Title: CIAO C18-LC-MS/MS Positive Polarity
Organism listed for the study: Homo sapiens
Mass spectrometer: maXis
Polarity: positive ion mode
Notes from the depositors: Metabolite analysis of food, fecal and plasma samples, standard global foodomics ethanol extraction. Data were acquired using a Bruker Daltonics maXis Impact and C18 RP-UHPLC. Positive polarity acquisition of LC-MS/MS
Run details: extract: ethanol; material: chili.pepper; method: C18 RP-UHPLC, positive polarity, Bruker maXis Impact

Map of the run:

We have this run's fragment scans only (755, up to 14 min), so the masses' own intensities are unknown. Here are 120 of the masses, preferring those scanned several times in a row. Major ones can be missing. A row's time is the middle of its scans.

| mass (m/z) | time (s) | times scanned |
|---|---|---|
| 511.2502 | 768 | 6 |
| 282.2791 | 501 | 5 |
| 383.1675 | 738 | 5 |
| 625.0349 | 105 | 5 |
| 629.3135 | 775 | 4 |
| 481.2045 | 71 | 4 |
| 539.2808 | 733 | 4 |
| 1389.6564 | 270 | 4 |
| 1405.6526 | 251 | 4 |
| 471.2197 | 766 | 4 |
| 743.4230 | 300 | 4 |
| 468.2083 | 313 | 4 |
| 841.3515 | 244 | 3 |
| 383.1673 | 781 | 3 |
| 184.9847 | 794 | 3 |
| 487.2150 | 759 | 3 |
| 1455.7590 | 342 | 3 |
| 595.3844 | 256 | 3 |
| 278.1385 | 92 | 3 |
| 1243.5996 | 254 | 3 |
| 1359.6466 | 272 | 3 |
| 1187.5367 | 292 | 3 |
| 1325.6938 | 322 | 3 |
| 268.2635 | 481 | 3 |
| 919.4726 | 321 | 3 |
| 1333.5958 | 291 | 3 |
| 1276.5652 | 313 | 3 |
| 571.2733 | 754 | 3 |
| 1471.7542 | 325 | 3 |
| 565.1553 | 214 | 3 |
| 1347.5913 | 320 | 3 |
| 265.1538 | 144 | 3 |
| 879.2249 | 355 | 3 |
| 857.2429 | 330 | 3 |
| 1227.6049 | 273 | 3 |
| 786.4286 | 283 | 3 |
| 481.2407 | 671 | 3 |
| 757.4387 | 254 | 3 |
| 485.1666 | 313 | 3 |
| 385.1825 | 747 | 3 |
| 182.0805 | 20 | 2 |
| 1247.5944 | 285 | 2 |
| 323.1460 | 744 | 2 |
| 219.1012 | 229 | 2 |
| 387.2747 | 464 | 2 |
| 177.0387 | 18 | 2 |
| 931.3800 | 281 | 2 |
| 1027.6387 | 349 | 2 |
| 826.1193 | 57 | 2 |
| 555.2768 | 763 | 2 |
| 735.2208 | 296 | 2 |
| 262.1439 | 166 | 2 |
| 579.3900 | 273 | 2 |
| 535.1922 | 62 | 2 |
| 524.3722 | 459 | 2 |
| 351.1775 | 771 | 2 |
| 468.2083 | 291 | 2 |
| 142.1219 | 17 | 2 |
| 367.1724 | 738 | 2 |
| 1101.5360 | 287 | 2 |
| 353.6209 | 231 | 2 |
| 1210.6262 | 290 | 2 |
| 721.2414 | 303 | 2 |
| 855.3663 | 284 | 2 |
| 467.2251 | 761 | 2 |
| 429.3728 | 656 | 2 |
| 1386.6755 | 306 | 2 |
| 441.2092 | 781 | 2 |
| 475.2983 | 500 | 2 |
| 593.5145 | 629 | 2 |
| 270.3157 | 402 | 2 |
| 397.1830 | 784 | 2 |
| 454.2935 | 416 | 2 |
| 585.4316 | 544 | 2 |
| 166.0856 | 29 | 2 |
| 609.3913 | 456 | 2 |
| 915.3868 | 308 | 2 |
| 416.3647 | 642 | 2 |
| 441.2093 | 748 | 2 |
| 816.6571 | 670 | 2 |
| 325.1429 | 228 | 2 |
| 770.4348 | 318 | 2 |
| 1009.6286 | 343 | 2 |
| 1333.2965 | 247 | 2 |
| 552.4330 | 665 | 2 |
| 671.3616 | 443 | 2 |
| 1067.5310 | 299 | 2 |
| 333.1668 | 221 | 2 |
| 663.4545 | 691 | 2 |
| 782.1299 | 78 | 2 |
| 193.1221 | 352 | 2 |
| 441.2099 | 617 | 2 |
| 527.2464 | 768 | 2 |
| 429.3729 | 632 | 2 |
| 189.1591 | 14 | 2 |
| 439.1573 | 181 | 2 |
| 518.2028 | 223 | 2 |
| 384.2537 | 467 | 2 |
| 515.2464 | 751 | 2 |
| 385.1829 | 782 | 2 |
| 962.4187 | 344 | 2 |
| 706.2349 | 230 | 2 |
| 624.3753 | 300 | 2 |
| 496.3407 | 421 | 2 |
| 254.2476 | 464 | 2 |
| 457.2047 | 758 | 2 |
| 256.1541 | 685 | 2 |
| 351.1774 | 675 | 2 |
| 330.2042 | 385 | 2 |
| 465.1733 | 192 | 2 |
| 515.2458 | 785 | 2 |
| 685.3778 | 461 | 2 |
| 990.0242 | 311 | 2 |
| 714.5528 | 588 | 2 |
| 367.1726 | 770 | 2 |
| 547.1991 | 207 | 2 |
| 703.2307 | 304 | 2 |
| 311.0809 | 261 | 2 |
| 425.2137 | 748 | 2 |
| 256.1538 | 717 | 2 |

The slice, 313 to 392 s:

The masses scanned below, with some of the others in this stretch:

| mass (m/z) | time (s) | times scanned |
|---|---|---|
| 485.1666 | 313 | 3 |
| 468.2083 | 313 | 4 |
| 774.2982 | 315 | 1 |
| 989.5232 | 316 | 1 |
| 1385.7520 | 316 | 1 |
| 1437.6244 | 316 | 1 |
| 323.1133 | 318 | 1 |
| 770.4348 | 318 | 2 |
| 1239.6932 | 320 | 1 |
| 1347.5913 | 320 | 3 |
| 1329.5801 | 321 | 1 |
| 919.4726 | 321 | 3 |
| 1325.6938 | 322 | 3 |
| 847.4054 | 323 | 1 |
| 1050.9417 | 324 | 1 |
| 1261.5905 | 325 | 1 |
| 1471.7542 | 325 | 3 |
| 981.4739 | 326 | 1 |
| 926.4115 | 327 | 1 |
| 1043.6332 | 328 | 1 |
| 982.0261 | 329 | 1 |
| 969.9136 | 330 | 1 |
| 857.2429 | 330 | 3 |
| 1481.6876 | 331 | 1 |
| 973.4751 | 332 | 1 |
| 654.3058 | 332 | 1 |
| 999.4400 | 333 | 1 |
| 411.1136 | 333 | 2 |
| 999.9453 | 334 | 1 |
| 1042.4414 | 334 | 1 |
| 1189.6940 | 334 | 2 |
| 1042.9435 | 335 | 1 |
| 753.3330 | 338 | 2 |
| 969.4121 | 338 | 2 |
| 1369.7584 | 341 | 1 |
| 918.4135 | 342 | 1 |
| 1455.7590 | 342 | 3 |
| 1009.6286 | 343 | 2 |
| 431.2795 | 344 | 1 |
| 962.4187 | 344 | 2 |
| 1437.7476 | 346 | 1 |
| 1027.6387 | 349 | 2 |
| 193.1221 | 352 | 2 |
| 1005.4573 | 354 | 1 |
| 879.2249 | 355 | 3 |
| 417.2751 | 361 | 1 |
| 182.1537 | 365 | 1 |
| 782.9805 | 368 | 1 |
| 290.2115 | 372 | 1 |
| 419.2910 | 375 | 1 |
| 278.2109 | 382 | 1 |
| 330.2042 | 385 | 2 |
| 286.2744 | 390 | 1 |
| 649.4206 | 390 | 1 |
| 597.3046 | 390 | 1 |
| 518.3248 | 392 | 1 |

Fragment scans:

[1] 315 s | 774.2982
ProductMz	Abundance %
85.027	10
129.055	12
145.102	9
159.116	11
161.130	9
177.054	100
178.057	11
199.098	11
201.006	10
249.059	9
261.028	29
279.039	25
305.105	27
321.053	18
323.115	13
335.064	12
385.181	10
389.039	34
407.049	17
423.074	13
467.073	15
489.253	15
Small ions: 145.102 C11H13+. Formula: undetermined. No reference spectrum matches.

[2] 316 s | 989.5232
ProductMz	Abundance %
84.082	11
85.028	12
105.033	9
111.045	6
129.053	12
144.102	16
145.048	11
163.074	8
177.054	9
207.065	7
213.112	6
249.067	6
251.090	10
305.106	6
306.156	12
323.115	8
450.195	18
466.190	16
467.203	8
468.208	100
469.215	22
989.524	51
Small ions: 144.102 C7H14NO2+, 85.028 C4H5O2+, 84.082 C5H10N+. Formula: undetermined. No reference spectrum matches.

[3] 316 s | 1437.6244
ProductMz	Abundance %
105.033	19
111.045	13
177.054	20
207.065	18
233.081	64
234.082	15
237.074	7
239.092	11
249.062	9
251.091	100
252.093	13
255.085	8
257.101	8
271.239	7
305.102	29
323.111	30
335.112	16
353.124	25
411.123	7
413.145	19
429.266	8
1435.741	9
Small ions: 111.045 C6H7O2+. Formula: undetermined. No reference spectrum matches.

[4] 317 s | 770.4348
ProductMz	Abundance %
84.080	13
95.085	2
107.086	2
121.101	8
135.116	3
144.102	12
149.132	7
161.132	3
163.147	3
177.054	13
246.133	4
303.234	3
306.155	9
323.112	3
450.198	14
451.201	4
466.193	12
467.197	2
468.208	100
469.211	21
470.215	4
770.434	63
Small ions: 149.132 C11H17+, 121.101 C9H13+, 84.080 C5H10N+. Formula: undetermined. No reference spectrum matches.

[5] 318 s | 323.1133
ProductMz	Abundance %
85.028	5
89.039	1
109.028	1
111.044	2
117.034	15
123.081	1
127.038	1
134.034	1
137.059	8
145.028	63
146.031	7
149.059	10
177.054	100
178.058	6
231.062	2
[M+H-H2O]+ of C16H20O8; a weak lead is COc1cc(C=CC(=O)OC2C(C)OC(O)C(O)C2O)ccc1O or something close to it. Confidence 0.52. Likely class: Cinnamic acids and derivatives.
Candidates for C16H20O8 [M+H-H2O]+, with the chance of each:
40% COc1cc(C=CC(=O)OC2C(C)OC(O)C(O)C2O)ccc1O
6% COc1cc(C=CC(=O)OC2C(O)C(C)OC(O)C2O)ccc1O
6% COc1cc(C=CC(=O)OC2C(O)OC(C)C(O)C2O)ccc1O
48% other
Fragment ions:
85.028 C4H5O2+
117.034 C8H5O+
137.059 C8H9O2+ (C8H10O5 lost)
145.028 C9H5O2+ (C7H14O5 lost)
149.059 C9H9O2+ (C7H10O5 lost)
177.054 C10H9O3+ (C6H10O4 lost)

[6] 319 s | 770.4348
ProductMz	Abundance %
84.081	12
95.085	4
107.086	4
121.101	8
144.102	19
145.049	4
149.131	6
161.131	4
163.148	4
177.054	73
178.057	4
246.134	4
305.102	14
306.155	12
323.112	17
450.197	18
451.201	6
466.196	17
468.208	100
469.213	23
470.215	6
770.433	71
Small ions: 121.101 C9H13+, 84.081 C5H10N+. Formula: undetermined. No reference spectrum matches.

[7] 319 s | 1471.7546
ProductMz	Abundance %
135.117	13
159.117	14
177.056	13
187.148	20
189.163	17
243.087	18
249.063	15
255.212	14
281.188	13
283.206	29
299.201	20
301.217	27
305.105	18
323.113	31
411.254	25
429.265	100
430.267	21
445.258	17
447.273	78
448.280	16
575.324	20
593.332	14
Small ions: 159.117 C12H15+, 135.117 C10H15+. Formula: undetermined. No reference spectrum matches.

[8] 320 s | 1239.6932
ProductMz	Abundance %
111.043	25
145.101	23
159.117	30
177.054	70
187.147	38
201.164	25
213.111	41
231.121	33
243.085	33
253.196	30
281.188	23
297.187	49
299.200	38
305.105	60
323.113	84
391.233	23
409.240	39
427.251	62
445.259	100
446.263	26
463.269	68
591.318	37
Small ions: 159.117 C12H15+, 145.101 C11H13+. Formula: undetermined. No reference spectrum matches.

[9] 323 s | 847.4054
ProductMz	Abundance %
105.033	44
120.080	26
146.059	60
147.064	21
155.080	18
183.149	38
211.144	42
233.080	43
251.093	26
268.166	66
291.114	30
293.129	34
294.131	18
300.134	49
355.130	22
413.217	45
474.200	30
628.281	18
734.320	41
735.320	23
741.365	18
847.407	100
Small ions: 120.080 C8H10N+. Possible markers: 120.080 (phenylalanine immonium). Formula: undetermined. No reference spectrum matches.

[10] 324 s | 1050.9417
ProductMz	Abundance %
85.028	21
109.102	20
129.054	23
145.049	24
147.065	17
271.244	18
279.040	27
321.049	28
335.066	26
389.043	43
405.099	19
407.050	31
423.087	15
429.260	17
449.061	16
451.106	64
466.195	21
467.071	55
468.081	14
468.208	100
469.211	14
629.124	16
Best ion formula, uncertain: C68H124NO6+.

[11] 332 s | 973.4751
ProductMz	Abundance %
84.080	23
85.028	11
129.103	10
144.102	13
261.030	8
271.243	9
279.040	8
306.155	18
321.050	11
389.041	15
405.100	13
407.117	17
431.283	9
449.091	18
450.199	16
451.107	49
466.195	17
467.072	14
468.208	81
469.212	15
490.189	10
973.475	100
Small ions: 129.103 C6H13N2O+, 85.028 C4H5O2+, 84.080 C5H10N+. Possible markers: 84.080 (lysine or pipecolate immonium). Formula: undetermined. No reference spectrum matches.

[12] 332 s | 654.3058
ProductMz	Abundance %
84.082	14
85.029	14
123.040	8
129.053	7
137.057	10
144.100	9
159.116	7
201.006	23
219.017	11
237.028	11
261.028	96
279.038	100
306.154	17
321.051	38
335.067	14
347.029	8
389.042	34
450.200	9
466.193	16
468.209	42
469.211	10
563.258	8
Small ions: 159.116 C12H15+, 85.029 C4H5O2+, 84.082 C5H10N+. Formula: undetermined. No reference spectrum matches.

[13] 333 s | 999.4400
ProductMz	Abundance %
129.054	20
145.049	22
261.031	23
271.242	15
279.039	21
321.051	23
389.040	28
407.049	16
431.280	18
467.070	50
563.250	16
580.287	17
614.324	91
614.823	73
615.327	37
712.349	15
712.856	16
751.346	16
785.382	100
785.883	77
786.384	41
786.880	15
Formula: undetermined. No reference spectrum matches.

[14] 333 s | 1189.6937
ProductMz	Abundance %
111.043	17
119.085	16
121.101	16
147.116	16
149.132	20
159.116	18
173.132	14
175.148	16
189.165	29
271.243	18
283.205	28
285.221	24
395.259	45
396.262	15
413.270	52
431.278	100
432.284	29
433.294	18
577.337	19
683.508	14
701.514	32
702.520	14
Small ions: 173.132 C13H17+, 159.116 C12H15+, 149.132 C11H17+, 147.116 C11H15+, 121.101 C9H13+, 119.085 C9H11+. Formula: undetermined. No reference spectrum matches.

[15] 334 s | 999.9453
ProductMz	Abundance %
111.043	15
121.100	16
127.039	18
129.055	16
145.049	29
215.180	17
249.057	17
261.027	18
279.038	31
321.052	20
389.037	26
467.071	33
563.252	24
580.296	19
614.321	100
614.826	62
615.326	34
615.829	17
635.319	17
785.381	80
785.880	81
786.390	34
Formula: undetermined. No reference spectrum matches.

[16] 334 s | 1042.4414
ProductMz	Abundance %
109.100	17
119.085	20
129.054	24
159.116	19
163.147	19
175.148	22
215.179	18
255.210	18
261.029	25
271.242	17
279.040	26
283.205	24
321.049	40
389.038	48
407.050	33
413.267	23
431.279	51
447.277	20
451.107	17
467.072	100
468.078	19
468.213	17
Small ions: 159.116 C12H15+, 119.085 C9H11+. Formula: undetermined. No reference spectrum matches.

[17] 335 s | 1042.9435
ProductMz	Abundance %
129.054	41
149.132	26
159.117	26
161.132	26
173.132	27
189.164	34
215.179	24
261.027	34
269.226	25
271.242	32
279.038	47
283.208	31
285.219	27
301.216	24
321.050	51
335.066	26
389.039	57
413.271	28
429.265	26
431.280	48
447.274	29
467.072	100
Small ions: 173.132 C13H17+, 161.132 C12H17+, 159.117 C12H15+, 149.132 C11H17+. Formula: undetermined. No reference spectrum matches.

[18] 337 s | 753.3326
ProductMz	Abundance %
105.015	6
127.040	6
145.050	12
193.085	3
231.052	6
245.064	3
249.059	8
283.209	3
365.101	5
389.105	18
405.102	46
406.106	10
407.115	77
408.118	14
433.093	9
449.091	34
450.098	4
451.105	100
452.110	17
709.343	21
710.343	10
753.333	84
Likely formula C35H54O16 ([M+Na]+, ion C35H54NaO16+). Confidence 0.90.
Fragment ions:
127.040 C6H7O3+
145.050 C6H9O4+
709.343 C34H54NaO14+ (CO2 lost)
753.333 precursor

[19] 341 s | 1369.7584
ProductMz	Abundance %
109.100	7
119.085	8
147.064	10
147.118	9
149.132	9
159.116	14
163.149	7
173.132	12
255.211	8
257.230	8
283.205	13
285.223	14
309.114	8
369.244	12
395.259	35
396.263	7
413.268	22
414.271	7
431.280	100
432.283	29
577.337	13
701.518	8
Small ions: 173.132 C13H17+, 163.149 C12H19+, 119.085 C9H11+. Formula: undetermined. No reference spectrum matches.

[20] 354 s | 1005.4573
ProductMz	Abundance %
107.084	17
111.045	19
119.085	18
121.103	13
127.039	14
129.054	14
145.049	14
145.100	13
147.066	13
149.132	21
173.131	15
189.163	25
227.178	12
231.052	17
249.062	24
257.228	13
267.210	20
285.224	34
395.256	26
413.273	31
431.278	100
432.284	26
Best ion formula, uncertain: C47H73O23+. Confidence 0.53.
Fragment ions:
107.084 C8H11+
111.045 C6H7O2+
119.085 C9H11+
127.039 C6H7O3+
129.054 C6H9O3+
145.049 C6H9O4+
145.100 C11H13+
147.066 C6H11O4+
149.132 C11H17+
173.131 C13H17+
189.163 C14H21+
227.178 C17H23+
267.210 C20H27+
395.256 C26H35O3+
413.273 C19H41O9+
431.278 C26H39O5+

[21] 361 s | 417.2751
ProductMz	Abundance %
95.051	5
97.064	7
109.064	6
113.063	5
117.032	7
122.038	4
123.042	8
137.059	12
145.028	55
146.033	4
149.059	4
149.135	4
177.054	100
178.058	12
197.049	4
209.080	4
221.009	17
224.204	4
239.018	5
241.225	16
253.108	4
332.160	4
Likely formula C24H36N2O4 ([M+H]+, ion C24H37N2O4+). Confidence 0.81.
Candidates for C24H36N2O4 [M+H]+, with the chance of each:
20% C=CCCCCCCCC(=O)NCCCCNC(=O)C=Cc1ccc(O)c(OC)c1 (in silico)
80% other
Fragment ions:
97.064 C6H9O+
109.064 C7H9O+
117.032 C8H5O+
137.059 C8H9O2+
145.028 C9H5O2+
149.059 C9H9O2+
177.054 C10H9O3+
209.080 C11H13O4+
241.225 C14H29N2O+ (C10H8O3 lost)

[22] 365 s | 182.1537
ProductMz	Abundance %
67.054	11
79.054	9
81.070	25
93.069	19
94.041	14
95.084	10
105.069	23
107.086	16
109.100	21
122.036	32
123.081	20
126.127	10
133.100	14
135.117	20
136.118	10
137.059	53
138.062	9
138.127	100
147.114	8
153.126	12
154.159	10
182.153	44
Best ion formula, uncertain: C11H20NO+. The call may need more than this one scan. Confidence 0.76.
Fragment ions:
67.054 C5H7+ (C6H13NO lost)
79.054 C6H7+ (C5H13NO lost)
81.070 C6H9+ (C5H11NO lost)
93.069 C7H9+ (C4H11NO lost)
95.084 C7H11+ (C4H9NO lost)
105.069 C8H9+
107.086 C8H11+ (C3H9NO lost)
109.100 C8H13+ (C3H7NO lost)
123.081 C8H11O+ (C3H9N lost)
126.127 C8H16N+ (C3H4O lost)
133.100 C10H13+
135.117 C10H15+ (CH5NO lost)
138.127 C9H16N+ (C2H4O lost)
153.126 C10H17O+ (CH3N lost)
154.159 C10H20N+ (CO lost)
182.153 precursor

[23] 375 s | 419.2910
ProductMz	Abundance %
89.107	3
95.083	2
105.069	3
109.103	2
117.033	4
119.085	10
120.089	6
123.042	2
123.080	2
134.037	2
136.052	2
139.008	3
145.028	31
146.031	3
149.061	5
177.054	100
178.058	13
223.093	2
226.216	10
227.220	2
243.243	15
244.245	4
Likely formula C24H38N2O4 ([M+H]+, ion C24H39N2O4+). Confidence 0.83.
Fragment ions:
119.085 C9H11+
145.028 C9H5O2+
177.054 C10H9O3+
226.216 C14H28NO+ (C10H11NO3 lost)
243.243 C14H31N2O+ (C10H8O3 lost)

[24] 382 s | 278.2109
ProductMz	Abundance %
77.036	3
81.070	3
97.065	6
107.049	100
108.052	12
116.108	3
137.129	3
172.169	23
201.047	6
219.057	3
Likely formula C17H27NO2 ([M+H]+, ion C17H28NO2+). Confidence 0.75.
Candidates for C17H27NO2 [M+H]+, with the chance of each:
25% N-[(4-hydroxyphenyl)methyl]decanamide, CCCCCCCCCC(=O)NCc1ccc(O)cc1
10% 2,2-dimethyl-N-[(4-propan-2-yloxyphenyl)methyl]oxan-4-amine, CC(C)Oc1ccc(CNC2CCOC(C)(C)C2)cc1
6% N-[(2-hydroxyphenyl)methyl]decanamide, CCCCCCCCCC(=O)NCc1ccccc1O
5% N-[(3-hydroxyphenyl)methyl]decanamide, CCCCCCCCCC(=O)NCc1cccc(O)c1 (in silico)
54% other
Fragment ions:
97.065 C6H9O+ (C11H19NO lost)
107.049 C7H7O+ (C10H21NO lost)
172.169 C10H22NO+ (C7H6O lost)

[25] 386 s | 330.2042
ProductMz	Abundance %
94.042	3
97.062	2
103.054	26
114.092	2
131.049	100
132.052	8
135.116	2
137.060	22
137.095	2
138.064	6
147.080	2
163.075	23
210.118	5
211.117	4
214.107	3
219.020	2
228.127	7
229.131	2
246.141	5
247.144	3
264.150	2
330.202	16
Tentatively Dihydrocapsaicin, COc1cc(CNC(=O)CCCCCCC(C)C)ccc1O (C18H29NO3, [M+Na]+). This scan alone may not settle the call. Confidence 0.55.
Candidates for C18H29NO3 [M+Na]+, with the chance of each:
55% Dihydrocapsaicin, COc1cc(CNC(=O)CCCCCCC(C)C)ccc1O
10% n-vanillyldecanamide, CCCCCCCCCC(=O)NCc1ccc(O)c(OC)c1
3% N-[(4-hydroxy-3-methoxyphenyl)methyl]-7-methylnonanamide, CCC(C)CCCCCC(=O)NCc1ccc(O)c(OC)c1
32% other
Fragment ions:
103.054 C8H7+
131.049 C9H7O+
137.060 C8H9O2+ (C10H20NNaO lost)
163.075 C10H11O2+ (C8H18NNaO lost)
330.202 precursor

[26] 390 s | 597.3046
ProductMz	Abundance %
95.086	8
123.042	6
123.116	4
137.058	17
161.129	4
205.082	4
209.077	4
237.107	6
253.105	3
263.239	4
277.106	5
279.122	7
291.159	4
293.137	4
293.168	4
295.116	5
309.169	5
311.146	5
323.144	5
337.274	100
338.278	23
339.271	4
A weak lead: LPI 18:2, C27H49O12P, [M+H]+. Confidence 0.58.
Fragment ions:
95.086 C7H11+
279.122 C15H19O5+
291.159 C17H23O4+
295.116 C15H19O6+
309.169 C17H25O5+
311.146 C16H23O6+
323.144 C24H19O+
337.274 C21H37O3+

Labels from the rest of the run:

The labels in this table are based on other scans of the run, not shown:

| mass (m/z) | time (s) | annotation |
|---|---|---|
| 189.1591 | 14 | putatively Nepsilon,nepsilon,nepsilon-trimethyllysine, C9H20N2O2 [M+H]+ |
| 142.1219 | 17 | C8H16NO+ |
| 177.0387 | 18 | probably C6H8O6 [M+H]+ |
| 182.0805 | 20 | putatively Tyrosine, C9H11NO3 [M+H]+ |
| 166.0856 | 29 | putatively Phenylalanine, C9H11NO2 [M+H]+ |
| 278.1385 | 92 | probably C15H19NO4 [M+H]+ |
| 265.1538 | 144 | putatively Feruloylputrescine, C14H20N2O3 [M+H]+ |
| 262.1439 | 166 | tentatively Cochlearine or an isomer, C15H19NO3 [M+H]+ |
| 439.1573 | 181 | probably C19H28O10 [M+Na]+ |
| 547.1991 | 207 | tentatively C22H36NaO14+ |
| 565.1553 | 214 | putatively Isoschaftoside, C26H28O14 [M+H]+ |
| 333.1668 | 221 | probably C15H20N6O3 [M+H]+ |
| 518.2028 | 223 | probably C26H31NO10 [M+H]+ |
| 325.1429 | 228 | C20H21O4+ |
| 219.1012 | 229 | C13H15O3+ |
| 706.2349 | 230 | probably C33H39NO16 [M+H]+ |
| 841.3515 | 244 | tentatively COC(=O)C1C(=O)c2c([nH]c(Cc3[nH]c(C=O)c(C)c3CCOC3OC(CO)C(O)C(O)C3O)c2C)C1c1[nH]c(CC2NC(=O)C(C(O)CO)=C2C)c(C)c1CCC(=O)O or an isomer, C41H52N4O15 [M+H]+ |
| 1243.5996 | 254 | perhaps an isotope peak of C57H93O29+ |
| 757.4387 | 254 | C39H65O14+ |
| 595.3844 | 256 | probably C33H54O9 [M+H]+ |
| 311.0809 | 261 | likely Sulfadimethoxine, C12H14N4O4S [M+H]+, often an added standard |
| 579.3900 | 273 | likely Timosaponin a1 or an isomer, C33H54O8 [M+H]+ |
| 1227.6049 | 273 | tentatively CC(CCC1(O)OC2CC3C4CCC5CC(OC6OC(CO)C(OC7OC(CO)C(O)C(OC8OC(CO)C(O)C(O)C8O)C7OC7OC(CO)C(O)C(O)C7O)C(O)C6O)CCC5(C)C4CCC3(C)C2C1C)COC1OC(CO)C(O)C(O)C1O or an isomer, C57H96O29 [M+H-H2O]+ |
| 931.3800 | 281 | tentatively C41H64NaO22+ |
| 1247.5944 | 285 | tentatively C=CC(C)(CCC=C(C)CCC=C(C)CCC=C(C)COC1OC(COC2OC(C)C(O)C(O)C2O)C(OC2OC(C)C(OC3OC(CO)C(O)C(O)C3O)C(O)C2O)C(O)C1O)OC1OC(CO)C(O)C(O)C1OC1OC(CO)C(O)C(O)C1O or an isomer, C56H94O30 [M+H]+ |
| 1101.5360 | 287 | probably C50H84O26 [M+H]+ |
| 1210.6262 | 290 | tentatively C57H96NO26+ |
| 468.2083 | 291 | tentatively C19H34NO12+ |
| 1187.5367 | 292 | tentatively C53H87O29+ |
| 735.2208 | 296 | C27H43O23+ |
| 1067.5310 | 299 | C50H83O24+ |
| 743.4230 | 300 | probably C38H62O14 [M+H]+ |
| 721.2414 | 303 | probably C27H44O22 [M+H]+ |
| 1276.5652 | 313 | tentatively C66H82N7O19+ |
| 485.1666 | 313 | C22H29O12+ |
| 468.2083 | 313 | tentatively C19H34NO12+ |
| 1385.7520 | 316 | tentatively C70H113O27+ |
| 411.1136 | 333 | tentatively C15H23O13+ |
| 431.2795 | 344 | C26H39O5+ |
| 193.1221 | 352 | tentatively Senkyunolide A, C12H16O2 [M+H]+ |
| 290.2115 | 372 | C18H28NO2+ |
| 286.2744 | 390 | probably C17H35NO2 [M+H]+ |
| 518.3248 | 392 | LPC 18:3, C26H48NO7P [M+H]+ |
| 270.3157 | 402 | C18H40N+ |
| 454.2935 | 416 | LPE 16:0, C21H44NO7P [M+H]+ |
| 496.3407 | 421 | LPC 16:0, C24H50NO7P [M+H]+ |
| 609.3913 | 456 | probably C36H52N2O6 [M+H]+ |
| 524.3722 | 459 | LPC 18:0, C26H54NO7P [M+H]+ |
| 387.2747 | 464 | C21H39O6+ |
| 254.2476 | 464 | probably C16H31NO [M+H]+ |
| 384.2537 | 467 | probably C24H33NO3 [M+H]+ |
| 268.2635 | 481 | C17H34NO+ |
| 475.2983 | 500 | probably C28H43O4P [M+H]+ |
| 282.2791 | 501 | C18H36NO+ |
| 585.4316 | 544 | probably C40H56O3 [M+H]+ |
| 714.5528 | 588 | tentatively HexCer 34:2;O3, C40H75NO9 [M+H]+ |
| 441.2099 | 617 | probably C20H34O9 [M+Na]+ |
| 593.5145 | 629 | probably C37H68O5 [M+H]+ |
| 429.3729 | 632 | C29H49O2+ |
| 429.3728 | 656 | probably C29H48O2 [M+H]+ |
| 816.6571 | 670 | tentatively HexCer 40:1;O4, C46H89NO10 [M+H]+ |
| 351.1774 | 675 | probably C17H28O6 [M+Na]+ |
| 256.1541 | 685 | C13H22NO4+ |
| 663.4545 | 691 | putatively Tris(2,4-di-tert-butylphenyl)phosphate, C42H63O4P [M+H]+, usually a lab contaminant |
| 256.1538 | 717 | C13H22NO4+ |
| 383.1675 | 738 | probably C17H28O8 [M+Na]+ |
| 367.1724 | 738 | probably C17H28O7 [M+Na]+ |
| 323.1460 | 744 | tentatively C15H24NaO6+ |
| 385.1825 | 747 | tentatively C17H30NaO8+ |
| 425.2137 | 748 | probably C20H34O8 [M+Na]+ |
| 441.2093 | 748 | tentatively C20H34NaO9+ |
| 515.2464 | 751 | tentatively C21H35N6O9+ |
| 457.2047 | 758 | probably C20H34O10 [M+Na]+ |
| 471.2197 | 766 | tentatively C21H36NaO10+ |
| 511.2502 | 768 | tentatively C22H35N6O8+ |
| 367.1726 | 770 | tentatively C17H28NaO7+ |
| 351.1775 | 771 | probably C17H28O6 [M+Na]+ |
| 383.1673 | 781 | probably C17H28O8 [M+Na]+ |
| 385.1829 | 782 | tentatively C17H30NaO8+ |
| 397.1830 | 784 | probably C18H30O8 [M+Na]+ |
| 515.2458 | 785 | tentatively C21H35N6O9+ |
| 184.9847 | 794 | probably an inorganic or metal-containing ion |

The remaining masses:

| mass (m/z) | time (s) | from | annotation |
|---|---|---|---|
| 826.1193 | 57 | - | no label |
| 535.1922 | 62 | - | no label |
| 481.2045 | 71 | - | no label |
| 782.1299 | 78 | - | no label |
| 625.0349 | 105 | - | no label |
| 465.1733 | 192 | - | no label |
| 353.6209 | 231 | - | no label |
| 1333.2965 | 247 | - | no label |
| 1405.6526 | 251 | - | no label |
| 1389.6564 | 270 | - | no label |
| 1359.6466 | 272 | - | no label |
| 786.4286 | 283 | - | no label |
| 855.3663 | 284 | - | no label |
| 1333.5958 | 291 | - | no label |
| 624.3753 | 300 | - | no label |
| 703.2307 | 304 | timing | probably [M+H-H2O]+ of the molecule that gives 721.2414 (C27H44O22) |
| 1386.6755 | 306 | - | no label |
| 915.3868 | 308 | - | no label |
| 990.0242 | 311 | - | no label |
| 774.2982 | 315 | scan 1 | no label |
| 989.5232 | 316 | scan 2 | no label |
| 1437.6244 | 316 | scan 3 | no label |
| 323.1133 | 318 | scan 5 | tentatively COc1cc(C=CC(=O)OC2C(C)OC(O)C(O)C2O)ccc1O or an isomer, C16H20O8 [M+H-H2O]+ |
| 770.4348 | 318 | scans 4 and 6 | no label |
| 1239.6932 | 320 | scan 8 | no label |
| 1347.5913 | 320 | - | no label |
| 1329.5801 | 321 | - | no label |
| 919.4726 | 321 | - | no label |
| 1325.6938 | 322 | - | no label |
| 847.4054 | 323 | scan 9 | no label |
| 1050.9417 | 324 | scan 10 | tentatively C68H124NO6+ |
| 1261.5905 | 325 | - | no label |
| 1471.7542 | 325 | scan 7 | no label |
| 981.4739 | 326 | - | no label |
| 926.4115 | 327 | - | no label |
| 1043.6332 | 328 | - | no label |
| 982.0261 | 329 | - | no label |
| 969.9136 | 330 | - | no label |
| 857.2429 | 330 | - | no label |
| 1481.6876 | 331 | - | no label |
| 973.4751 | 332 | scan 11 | no label |
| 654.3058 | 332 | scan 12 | no label |
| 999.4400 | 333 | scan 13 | no label |
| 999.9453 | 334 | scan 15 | no label |
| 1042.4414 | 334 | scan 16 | no label |
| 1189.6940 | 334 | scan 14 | no label |
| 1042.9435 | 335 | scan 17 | no label |
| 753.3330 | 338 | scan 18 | probably C35H54O16 [M+Na]+ |
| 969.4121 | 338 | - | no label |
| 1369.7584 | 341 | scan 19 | no label |
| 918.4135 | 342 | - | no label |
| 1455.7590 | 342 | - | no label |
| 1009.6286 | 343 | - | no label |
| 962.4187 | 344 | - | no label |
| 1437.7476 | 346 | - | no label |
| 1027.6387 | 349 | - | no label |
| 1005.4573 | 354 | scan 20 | tentatively C47H73O23+ |
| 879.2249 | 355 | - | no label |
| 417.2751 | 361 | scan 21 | probably C24H36N2O4 [M+H]+ |
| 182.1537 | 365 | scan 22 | tentatively C11H20NO+ |
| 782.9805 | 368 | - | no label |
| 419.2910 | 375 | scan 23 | probably C24H38N2O4 [M+H]+ |
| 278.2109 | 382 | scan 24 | probably C17H27NO2 [M+H]+ |
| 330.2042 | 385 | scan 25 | tentatively Dihydrocapsaicin, C18H29NO3 [M+Na]+ |
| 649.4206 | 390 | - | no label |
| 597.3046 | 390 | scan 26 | tentatively LPI 18:2, C27H49O12P [M+H]+ |
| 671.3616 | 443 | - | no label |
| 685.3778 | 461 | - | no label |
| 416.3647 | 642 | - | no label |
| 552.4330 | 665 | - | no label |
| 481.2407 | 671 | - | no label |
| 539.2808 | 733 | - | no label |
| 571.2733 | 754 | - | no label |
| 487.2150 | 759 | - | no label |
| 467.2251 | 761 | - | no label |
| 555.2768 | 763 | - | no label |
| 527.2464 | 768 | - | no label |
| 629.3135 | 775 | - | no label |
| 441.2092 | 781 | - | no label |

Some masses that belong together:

- At 303 s, 2 masses probably come from one molecule, C27H44O22: 721.2414 [M+H]+ and 703.2307 [M+H-H2O]+.